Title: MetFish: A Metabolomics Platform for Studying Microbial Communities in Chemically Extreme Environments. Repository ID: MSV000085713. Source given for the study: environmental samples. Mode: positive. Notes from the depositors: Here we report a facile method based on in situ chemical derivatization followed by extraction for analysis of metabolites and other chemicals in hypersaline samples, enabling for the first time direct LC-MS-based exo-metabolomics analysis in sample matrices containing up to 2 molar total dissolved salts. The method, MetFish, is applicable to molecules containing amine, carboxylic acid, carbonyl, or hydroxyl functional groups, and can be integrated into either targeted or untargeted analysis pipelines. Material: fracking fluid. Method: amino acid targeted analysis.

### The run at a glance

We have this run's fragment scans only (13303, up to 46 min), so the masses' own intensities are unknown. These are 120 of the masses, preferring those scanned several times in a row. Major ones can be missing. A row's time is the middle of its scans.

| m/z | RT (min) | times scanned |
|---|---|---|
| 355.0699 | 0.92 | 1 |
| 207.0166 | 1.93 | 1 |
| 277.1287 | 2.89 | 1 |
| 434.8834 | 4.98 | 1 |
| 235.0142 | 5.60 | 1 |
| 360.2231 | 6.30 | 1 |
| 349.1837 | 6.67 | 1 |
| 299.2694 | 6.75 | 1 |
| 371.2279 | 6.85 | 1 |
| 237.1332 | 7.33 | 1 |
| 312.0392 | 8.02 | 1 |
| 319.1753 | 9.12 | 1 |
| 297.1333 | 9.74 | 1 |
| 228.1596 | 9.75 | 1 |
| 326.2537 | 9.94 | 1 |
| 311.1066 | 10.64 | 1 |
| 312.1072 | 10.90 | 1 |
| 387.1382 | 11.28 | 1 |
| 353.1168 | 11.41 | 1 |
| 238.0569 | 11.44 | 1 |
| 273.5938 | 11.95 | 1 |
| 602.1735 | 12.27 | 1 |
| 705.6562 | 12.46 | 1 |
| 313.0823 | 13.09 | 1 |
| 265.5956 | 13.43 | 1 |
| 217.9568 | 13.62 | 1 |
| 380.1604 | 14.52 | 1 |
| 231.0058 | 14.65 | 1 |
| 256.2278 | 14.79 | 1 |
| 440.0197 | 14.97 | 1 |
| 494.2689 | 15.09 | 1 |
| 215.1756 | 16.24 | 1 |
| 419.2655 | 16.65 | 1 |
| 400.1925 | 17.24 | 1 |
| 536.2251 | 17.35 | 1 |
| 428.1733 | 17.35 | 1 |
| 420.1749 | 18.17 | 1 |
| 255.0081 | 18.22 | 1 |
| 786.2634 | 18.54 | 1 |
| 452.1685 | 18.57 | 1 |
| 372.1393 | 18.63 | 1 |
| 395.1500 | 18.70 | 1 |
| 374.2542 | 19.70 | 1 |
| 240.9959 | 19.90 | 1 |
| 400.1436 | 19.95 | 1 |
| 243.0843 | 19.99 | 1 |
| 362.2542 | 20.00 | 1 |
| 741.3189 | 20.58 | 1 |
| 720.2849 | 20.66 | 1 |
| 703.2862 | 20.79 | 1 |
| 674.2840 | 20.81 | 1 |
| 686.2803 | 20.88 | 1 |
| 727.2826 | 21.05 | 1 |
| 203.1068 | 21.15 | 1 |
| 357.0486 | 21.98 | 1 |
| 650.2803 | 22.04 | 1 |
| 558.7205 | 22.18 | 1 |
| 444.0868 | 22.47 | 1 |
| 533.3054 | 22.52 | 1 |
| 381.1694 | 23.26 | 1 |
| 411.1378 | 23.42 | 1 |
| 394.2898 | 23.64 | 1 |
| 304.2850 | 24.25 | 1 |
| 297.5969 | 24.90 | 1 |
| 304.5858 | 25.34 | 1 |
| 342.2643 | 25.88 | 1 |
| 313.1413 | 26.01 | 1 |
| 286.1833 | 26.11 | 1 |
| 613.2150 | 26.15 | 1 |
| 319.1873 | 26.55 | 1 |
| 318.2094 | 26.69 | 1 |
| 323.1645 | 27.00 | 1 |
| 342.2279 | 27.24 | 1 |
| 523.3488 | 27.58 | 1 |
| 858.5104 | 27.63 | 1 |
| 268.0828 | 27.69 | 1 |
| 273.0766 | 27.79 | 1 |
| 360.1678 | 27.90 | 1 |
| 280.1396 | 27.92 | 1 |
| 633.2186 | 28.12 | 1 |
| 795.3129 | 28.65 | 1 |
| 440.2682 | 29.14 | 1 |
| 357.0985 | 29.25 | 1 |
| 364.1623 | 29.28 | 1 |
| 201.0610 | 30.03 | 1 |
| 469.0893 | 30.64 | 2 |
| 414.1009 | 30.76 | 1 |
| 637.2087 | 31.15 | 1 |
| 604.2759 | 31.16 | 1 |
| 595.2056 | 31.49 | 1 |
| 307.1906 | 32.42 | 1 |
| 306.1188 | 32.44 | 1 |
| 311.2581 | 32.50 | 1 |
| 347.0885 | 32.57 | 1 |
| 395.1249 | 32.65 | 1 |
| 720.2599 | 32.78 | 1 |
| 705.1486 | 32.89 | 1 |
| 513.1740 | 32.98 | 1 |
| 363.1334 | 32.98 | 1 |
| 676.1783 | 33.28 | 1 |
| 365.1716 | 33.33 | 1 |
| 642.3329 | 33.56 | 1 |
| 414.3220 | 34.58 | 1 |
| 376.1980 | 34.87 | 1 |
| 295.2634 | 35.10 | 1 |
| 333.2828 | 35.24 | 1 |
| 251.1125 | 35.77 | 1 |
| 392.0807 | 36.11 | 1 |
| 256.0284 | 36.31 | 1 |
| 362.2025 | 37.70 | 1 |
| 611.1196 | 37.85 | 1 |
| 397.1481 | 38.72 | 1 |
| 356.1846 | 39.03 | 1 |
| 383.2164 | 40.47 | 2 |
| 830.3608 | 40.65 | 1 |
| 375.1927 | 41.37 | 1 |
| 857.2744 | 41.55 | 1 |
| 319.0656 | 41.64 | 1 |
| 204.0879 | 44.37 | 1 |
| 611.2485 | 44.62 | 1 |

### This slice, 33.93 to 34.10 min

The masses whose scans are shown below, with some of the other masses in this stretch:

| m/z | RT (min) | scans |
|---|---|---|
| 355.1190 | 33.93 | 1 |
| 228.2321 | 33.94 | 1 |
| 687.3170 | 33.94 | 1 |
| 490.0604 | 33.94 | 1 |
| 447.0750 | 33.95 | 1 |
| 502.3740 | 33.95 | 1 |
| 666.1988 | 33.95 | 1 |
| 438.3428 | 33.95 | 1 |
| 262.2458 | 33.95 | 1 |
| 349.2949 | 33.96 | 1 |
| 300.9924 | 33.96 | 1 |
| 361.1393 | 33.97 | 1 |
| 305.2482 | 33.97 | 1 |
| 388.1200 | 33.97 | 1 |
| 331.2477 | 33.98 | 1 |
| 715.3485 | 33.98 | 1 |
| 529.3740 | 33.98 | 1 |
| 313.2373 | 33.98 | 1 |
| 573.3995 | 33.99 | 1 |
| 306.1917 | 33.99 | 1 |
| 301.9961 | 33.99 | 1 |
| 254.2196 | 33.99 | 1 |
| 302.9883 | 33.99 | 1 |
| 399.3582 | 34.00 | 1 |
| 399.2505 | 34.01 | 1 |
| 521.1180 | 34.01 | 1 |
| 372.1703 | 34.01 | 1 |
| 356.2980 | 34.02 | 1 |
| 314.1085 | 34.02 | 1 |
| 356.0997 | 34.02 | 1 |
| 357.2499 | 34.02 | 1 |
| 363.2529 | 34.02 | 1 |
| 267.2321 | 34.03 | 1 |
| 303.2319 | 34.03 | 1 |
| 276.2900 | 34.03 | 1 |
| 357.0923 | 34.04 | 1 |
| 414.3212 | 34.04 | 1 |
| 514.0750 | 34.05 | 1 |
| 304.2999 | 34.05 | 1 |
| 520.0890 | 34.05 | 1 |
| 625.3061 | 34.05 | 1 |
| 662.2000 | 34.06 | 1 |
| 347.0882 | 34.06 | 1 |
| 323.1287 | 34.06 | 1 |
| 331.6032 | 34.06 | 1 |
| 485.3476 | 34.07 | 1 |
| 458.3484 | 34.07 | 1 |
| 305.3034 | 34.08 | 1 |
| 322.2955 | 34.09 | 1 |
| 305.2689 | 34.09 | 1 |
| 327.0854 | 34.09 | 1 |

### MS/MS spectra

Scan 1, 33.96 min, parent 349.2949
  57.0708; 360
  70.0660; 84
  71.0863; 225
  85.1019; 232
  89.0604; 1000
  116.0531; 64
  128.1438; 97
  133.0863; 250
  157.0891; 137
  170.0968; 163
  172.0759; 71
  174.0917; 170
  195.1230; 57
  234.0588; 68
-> [M+H]+ of C19H40O5; a weak lead is 2-[2-[2-(2-undecoxyethoxy)ethoxy]ethoxy]ethanol, CCCCCCCCCCCOCCOCCOCCOCCO or something close to it. Confidence 0.68. Likely class: Organooxygen compounds.
Peak assignments:
- 195.1230 C8H19O5+
- 85.1019 C6H13+
- 71.0863 C5H11+
- 57.0708 C4H9+

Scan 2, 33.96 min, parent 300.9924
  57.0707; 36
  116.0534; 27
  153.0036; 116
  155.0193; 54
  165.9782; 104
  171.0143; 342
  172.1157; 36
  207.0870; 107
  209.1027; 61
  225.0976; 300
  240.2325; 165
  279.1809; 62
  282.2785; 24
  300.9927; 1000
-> Composition C14H9N2S3+; not identified further. This scan alone may not settle the call.

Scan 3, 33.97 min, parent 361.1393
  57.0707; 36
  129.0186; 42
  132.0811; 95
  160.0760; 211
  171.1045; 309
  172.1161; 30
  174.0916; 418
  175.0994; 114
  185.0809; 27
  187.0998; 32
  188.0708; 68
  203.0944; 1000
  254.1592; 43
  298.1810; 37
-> Fragments with one fitting formula: 132.0811 C9H10N+. Ranked ion formulas (unconfirmed): C18H21N2O6+ 0.41. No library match.

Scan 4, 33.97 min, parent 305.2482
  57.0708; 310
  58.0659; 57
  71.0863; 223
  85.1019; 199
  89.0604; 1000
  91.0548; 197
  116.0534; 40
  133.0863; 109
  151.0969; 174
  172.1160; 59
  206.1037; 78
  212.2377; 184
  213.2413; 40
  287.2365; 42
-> Fragments with one fitting formula: 91.0548 C7H7+, 89.0604 C4H9O2+, 85.1019 C6H13+, 71.0863 C5H11+, 58.0659 C3H8N+, 57.0708 C4H9+. Possible markers: 91.0548 (benzyl or tropylium), 89.0604 (polyethylene glycol unit). Formula: undetermined. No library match.

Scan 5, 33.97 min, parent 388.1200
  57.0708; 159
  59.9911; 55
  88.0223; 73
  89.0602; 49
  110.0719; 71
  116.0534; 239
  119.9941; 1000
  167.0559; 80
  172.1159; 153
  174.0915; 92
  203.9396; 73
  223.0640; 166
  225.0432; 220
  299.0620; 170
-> Fragments with one fitting formula: 110.0719 C5H8N3+, 57.0708 C4H9+. Formula: undetermined. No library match.

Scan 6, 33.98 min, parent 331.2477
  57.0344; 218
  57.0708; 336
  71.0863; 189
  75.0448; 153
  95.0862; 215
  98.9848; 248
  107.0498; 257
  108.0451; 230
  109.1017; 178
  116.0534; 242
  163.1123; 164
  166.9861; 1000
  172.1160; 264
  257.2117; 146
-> Composition C18H35O5+; not identified further. Confidence 0.95.
Peak assignments:
- 257.2117 C15H29O3+
- 163.1123 C11H15O+
- 109.1017 C8H13+
- 107.0498 C7H7O+
- 95.0862 C7H11+
- 75.0448 C3H7O2+
- 71.0863 C5H11+
- 57.0708 C4H9+
- 57.0344 C3H5O+

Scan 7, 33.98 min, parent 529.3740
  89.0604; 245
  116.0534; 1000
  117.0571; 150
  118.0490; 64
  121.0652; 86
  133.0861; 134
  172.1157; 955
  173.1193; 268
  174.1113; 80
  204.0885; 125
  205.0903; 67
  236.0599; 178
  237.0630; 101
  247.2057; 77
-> Fragments with one fitting formula: 121.0652 C8H9O+, 89.0604 C4H9O2+. Possible markers: 89.0604 (polyethylene glycol unit). Formula: undetermined. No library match.

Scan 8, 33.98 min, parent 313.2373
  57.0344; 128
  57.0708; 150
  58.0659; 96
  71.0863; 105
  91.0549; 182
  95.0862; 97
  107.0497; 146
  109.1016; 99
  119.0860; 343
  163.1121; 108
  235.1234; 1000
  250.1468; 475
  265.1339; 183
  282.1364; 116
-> Ion formula probably C18H33O4+. Another ion of the same compound would help confirm this.

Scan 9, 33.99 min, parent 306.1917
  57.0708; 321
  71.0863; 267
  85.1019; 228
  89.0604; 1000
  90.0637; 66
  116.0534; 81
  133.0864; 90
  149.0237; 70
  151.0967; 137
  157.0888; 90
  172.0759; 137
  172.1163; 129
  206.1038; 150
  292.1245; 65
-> Ion formula probably C14H28NO6+. Confidence 0.57.
Peak assignments:
- 206.1038 C8H16NO5+
- 151.0967 C6H15O4+
- 149.0237 C8H5O3+
- 133.0864 C6H13O3+
- 89.0604 C4H9O2+
- 85.1019 C6H13+
- 71.0863 C5H11+
- 57.0708 C4H9+

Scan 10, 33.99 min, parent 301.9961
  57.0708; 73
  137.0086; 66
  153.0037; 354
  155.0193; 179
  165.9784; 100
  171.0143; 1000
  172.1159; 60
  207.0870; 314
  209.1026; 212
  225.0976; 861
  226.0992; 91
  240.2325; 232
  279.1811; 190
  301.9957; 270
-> Ion formula probably C14H9N2S3+. What was isolated is the M+1 isotope of that ion.

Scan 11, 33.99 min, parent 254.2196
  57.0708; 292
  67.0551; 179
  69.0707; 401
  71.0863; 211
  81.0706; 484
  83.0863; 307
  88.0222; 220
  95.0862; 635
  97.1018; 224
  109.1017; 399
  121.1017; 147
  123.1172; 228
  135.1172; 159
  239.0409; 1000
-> Fragments with one fitting formula: 71.0863 C5H11+, 57.0708 C4H9+. Formula: undetermined. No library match.

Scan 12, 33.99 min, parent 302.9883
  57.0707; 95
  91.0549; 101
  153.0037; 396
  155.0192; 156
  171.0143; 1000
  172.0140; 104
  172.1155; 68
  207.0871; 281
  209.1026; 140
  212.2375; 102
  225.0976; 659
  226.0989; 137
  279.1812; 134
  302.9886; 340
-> Fragments with one fitting formula: 91.0549 C7H7+, 57.0707 C4H9+. Formula: undetermined. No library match.

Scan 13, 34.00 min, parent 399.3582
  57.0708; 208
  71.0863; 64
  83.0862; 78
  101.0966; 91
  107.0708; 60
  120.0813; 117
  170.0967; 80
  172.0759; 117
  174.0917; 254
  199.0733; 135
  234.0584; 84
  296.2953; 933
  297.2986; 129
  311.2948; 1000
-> Ion C23H47N2O3+, likely [M+H]+ of C23H46N2O3; structure open. Confidence 0.78.
Peak assignments:
- 311.2948 C20H39O2+
- 296.2953 C19H38NO+
- 120.0813 C8H10N+
- 107.0708 C4H11O3+
- 101.0966 C6H13O+
- 83.0862 C6H11+
- 71.0863 C5H11+
- 57.0708 C4H9+

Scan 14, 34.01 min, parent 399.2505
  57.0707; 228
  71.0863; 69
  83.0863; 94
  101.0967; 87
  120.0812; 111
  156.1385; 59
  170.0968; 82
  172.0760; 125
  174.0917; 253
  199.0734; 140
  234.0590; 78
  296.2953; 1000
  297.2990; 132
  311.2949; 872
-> Fragments with one fitting formula: 120.0812 C8H10N+, 101.0967 C6H13O+, 83.0863 C6H11+, 71.0863 C5H11+, 57.0707 C4H9+. Formula: undetermined. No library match.

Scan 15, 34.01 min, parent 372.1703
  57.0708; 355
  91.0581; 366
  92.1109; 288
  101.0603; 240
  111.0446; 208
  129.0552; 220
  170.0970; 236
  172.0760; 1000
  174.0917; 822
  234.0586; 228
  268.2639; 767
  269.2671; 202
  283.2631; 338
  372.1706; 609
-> Fragments with one fitting formula: 129.0552 C6H9O3+, 111.0446 C6H7O2+, 101.0603 C5H9O2+, 57.0708 C4H9+. Formula: undetermined. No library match.

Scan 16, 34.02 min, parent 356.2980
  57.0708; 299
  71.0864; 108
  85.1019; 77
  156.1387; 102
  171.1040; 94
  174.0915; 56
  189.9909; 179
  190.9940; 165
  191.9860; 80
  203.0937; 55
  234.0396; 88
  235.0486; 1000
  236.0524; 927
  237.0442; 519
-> Fragments with one fitting formula: 85.1019 C6H13+, 71.0864 C5H11+, 57.0708 C4H9+. Formula: undetermined. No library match.

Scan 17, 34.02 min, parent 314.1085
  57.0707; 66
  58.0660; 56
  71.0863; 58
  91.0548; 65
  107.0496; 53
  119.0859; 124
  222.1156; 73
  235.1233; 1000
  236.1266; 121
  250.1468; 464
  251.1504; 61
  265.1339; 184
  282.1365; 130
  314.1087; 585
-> Fragments with one fitting formula: 107.0496 C7H7O+, 91.0548 C7H7+, 71.0863 C5H11+, 58.0660 C3H8N+, 57.0707 C4H9+. Formula: undetermined. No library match.

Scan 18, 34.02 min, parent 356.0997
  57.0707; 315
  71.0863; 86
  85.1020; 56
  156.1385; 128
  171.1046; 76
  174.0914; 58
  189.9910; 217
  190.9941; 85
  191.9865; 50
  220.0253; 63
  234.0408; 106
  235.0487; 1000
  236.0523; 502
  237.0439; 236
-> Fragments with one fitting formula: 85.1020 C6H13+, 71.0863 C5H11+, 57.0707 C4H9+. Formula: undetermined. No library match.

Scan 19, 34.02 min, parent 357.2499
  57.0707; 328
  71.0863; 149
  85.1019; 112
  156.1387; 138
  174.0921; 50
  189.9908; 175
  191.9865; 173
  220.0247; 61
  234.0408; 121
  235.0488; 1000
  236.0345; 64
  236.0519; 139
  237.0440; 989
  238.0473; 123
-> Fragments with one fitting formula: 85.1019 C6H13+, 71.0863 C5H11+, 57.0707 C4H9+. Formula: undetermined. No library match.

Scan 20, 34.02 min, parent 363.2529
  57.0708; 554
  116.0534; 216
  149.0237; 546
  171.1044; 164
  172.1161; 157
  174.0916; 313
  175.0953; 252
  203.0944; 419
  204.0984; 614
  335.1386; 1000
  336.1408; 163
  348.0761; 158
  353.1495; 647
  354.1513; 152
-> Ion formula probably C22H35O4+. Some main peaks are unassigned, so the spectrum may be mixed.

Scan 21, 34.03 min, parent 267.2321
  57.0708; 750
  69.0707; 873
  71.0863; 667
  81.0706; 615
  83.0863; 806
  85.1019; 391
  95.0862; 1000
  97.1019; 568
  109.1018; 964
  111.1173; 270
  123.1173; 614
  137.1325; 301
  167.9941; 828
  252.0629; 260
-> Composition C17H31O2+; not identified further. Confidence 0.97.
Peak assignments:
- 137.1325 C10H17+
- 123.1173 C9H15+
- 111.1173 C8H15+
- 109.1018 C8H13+
- 97.1019 C7H13+
- 95.0862 C7H11+
- 85.1019 C6H13+
- 83.0863 C6H11+
- 81.0706 C6H9+
- 71.0863 C5H11+
- 69.0707 C5H9+
- 57.0708 C4H9+

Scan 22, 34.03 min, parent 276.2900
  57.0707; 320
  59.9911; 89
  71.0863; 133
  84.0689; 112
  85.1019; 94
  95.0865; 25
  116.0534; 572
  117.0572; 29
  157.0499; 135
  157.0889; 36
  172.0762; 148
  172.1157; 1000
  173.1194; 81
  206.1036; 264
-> Fragments with one fitting formula: 71.0863 C5H11+, 57.0707 C4H9+. Formula: undetermined. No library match.

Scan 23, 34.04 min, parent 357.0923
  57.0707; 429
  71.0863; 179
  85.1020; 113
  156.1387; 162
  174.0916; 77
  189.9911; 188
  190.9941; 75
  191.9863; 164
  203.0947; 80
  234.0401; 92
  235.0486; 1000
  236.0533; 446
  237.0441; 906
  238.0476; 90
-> Fragments with one fitting formula: 85.1020 C6H13+, 71.0863 C5H11+, 57.0707 C4H9+. Formula: undetermined. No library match.

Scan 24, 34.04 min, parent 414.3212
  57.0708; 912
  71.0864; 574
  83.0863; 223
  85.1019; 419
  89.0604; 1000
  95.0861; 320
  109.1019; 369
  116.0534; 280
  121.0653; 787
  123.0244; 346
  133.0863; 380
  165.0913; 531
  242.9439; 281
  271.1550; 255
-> Composition C23H44NO5+; not identified further. Confidence 0.99.
Peak assignments:
- 271.1550 C14H23O5+
- 165.0913 C10H13O2+
- 121.0653 C8H9O+
- 109.1019 C8H13+
- 95.0861 C7H11+
- 85.1019 C6H13+
- 83.0863 C6H11+
- 71.0864 C5H11+
- 57.0708 C4H9+

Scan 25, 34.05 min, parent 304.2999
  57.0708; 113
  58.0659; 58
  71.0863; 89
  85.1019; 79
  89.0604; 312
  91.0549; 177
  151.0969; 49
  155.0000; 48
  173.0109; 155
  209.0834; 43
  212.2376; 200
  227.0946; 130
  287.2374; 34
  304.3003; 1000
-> Ion formula probably C21H38N+.

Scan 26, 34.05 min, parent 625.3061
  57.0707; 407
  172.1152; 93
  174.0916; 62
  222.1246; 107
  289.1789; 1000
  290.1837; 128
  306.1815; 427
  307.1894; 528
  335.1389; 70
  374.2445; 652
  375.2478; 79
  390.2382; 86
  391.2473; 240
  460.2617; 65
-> Ion formula probably C33H45N4O6S+. Confidence 0.76.
Peak assignments:
- 460.2617 C28H34N3O3+
- 391.2473 C27H35S+
- 374.2445 C21H32N3O3+
- 335.1389 C12H23N4O5S+
- 307.1894 C16H25N3O3+•
- 306.1815 C16H24N3O3+
- 289.1789 C16H23N3O2+•
- 222.1246 C11H16N3O2+
- 57.0707 C4H9+

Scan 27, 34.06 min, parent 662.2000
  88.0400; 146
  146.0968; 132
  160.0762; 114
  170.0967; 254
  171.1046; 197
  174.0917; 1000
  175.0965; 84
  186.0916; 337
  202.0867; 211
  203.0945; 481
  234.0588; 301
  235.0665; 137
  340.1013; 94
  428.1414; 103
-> Fragments with one fitting formula: 146.0968 C10H12N+, 88.0400 C3H6NO2+. Formula: undetermined. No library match.

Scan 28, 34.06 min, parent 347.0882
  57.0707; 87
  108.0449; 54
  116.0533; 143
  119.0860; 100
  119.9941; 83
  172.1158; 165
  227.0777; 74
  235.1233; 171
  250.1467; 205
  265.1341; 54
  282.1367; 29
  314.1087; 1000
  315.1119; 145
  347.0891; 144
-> Ranked ion formulas (unconfirmed): C17H19N2O2S2+ 0.56. The first would be C17H18N2O2S2 as [M+H]+. If C17H19N2O2S2+: fragment formulas: 265.1341 C17H17N2O+, 235.1233 C16H15N2+, 119.9941 C3H6NS2+, 119.0860 C9H11+, 116.0533 C5H10NS+, 108.0449 C6H6NO+, 57.0707 C4H9+. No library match.

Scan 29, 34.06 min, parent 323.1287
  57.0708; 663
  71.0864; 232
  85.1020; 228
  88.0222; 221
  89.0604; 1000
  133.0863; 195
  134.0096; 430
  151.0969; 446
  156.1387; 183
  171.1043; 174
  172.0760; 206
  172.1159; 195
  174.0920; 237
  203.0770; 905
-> Fragments with one fitting formula: 89.0604 C4H9O2+, 85.1020 C6H13+, 71.0864 C5H11+, 57.0708 C4H9+. Possible markers: 89.0604 (polyethylene glycol unit). Formula: undetermined. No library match.

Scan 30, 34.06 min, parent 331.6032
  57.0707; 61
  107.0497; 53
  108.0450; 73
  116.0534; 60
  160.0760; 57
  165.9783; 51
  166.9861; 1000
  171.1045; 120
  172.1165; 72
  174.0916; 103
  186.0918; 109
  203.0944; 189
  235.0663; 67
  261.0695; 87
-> Fragments with one fitting formula: 108.0450 C6H6NO+, 107.0497 C7H7O+, 57.0707 C4H9+. Formula: undetermined. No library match.

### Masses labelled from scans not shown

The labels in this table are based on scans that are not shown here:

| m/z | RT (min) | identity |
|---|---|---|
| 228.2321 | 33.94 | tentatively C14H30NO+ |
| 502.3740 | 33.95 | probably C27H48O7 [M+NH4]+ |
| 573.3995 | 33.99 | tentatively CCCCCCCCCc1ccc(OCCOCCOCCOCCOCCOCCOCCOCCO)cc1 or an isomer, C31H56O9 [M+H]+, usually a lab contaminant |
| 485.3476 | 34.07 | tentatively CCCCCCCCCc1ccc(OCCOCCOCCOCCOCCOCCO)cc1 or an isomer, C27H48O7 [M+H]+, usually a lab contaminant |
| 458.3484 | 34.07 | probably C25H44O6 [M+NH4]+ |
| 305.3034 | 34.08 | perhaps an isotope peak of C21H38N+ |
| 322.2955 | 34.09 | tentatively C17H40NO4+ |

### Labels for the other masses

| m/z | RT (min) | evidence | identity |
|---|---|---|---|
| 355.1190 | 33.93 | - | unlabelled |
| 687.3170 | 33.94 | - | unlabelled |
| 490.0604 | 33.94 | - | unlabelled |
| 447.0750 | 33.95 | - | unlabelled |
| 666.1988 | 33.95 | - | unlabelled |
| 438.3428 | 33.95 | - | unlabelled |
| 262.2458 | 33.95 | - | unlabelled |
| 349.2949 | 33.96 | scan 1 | tentatively 2-[2-[2-(2-undecoxyethoxy)ethoxy]ethoxy]ethanol or an isomer, C19H40O5 [M+H]+, usually a lab contaminant |
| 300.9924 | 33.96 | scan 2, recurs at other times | probably C14H9N2S3+ (perhaps background, or a peak's tail) |
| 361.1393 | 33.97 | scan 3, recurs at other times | unlabelled (perhaps background, or a peak's tail) |
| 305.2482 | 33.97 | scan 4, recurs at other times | unlabelled (perhaps background, or a peak's tail) |
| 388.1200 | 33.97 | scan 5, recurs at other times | unlabelled (perhaps background, or a peak's tail) |
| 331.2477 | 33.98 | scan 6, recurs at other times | C18H35O5+ (perhaps background, or a peak's tail) |
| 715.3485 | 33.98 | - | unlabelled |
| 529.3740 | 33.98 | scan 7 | unlabelled |
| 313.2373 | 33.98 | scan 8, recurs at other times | tentatively C18H33O4+ (perhaps background, or a peak's tail) |
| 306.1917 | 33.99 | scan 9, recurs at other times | tentatively C14H28NO6+ (perhaps background, or a peak's tail) |
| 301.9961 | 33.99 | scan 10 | perhaps an isotope peak of C14H9N2S3+ |
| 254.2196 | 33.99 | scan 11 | unlabelled |
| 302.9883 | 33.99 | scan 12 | unlabelled |
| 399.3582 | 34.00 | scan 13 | probably C23H46N2O3 [M+H]+ |
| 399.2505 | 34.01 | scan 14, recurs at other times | unlabelled (perhaps background, or a peak's tail) |
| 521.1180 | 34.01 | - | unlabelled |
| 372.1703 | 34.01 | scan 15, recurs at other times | unlabelled (perhaps background, or a peak's tail) |
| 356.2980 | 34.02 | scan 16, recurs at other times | unlabelled (perhaps background, or a peak's tail) |
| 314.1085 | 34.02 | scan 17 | unlabelled |
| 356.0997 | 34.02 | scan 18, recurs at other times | unlabelled (perhaps background, or a peak's tail) |
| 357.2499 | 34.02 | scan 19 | unlabelled |
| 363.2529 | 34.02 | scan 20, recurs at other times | tentatively C22H35O4+ (the spectrum may be mixed) (perhaps background, or a peak's tail) |
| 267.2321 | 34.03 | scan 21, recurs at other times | C17H31O2+ (perhaps background, or a peak's tail) |
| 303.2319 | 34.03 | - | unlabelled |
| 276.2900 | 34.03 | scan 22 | unlabelled |
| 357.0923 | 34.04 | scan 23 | unlabelled |
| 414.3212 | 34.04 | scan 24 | C23H44NO5+ |
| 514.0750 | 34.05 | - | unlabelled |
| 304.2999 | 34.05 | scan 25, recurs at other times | tentatively C21H38N+ (perhaps background, or a peak's tail) |
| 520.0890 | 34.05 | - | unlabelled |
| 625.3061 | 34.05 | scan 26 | tentatively C33H45N4O6S+ |
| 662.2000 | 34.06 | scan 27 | unlabelled |
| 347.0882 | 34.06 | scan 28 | unlabelled |
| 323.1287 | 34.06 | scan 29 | unlabelled |
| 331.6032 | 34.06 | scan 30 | unlabelled |
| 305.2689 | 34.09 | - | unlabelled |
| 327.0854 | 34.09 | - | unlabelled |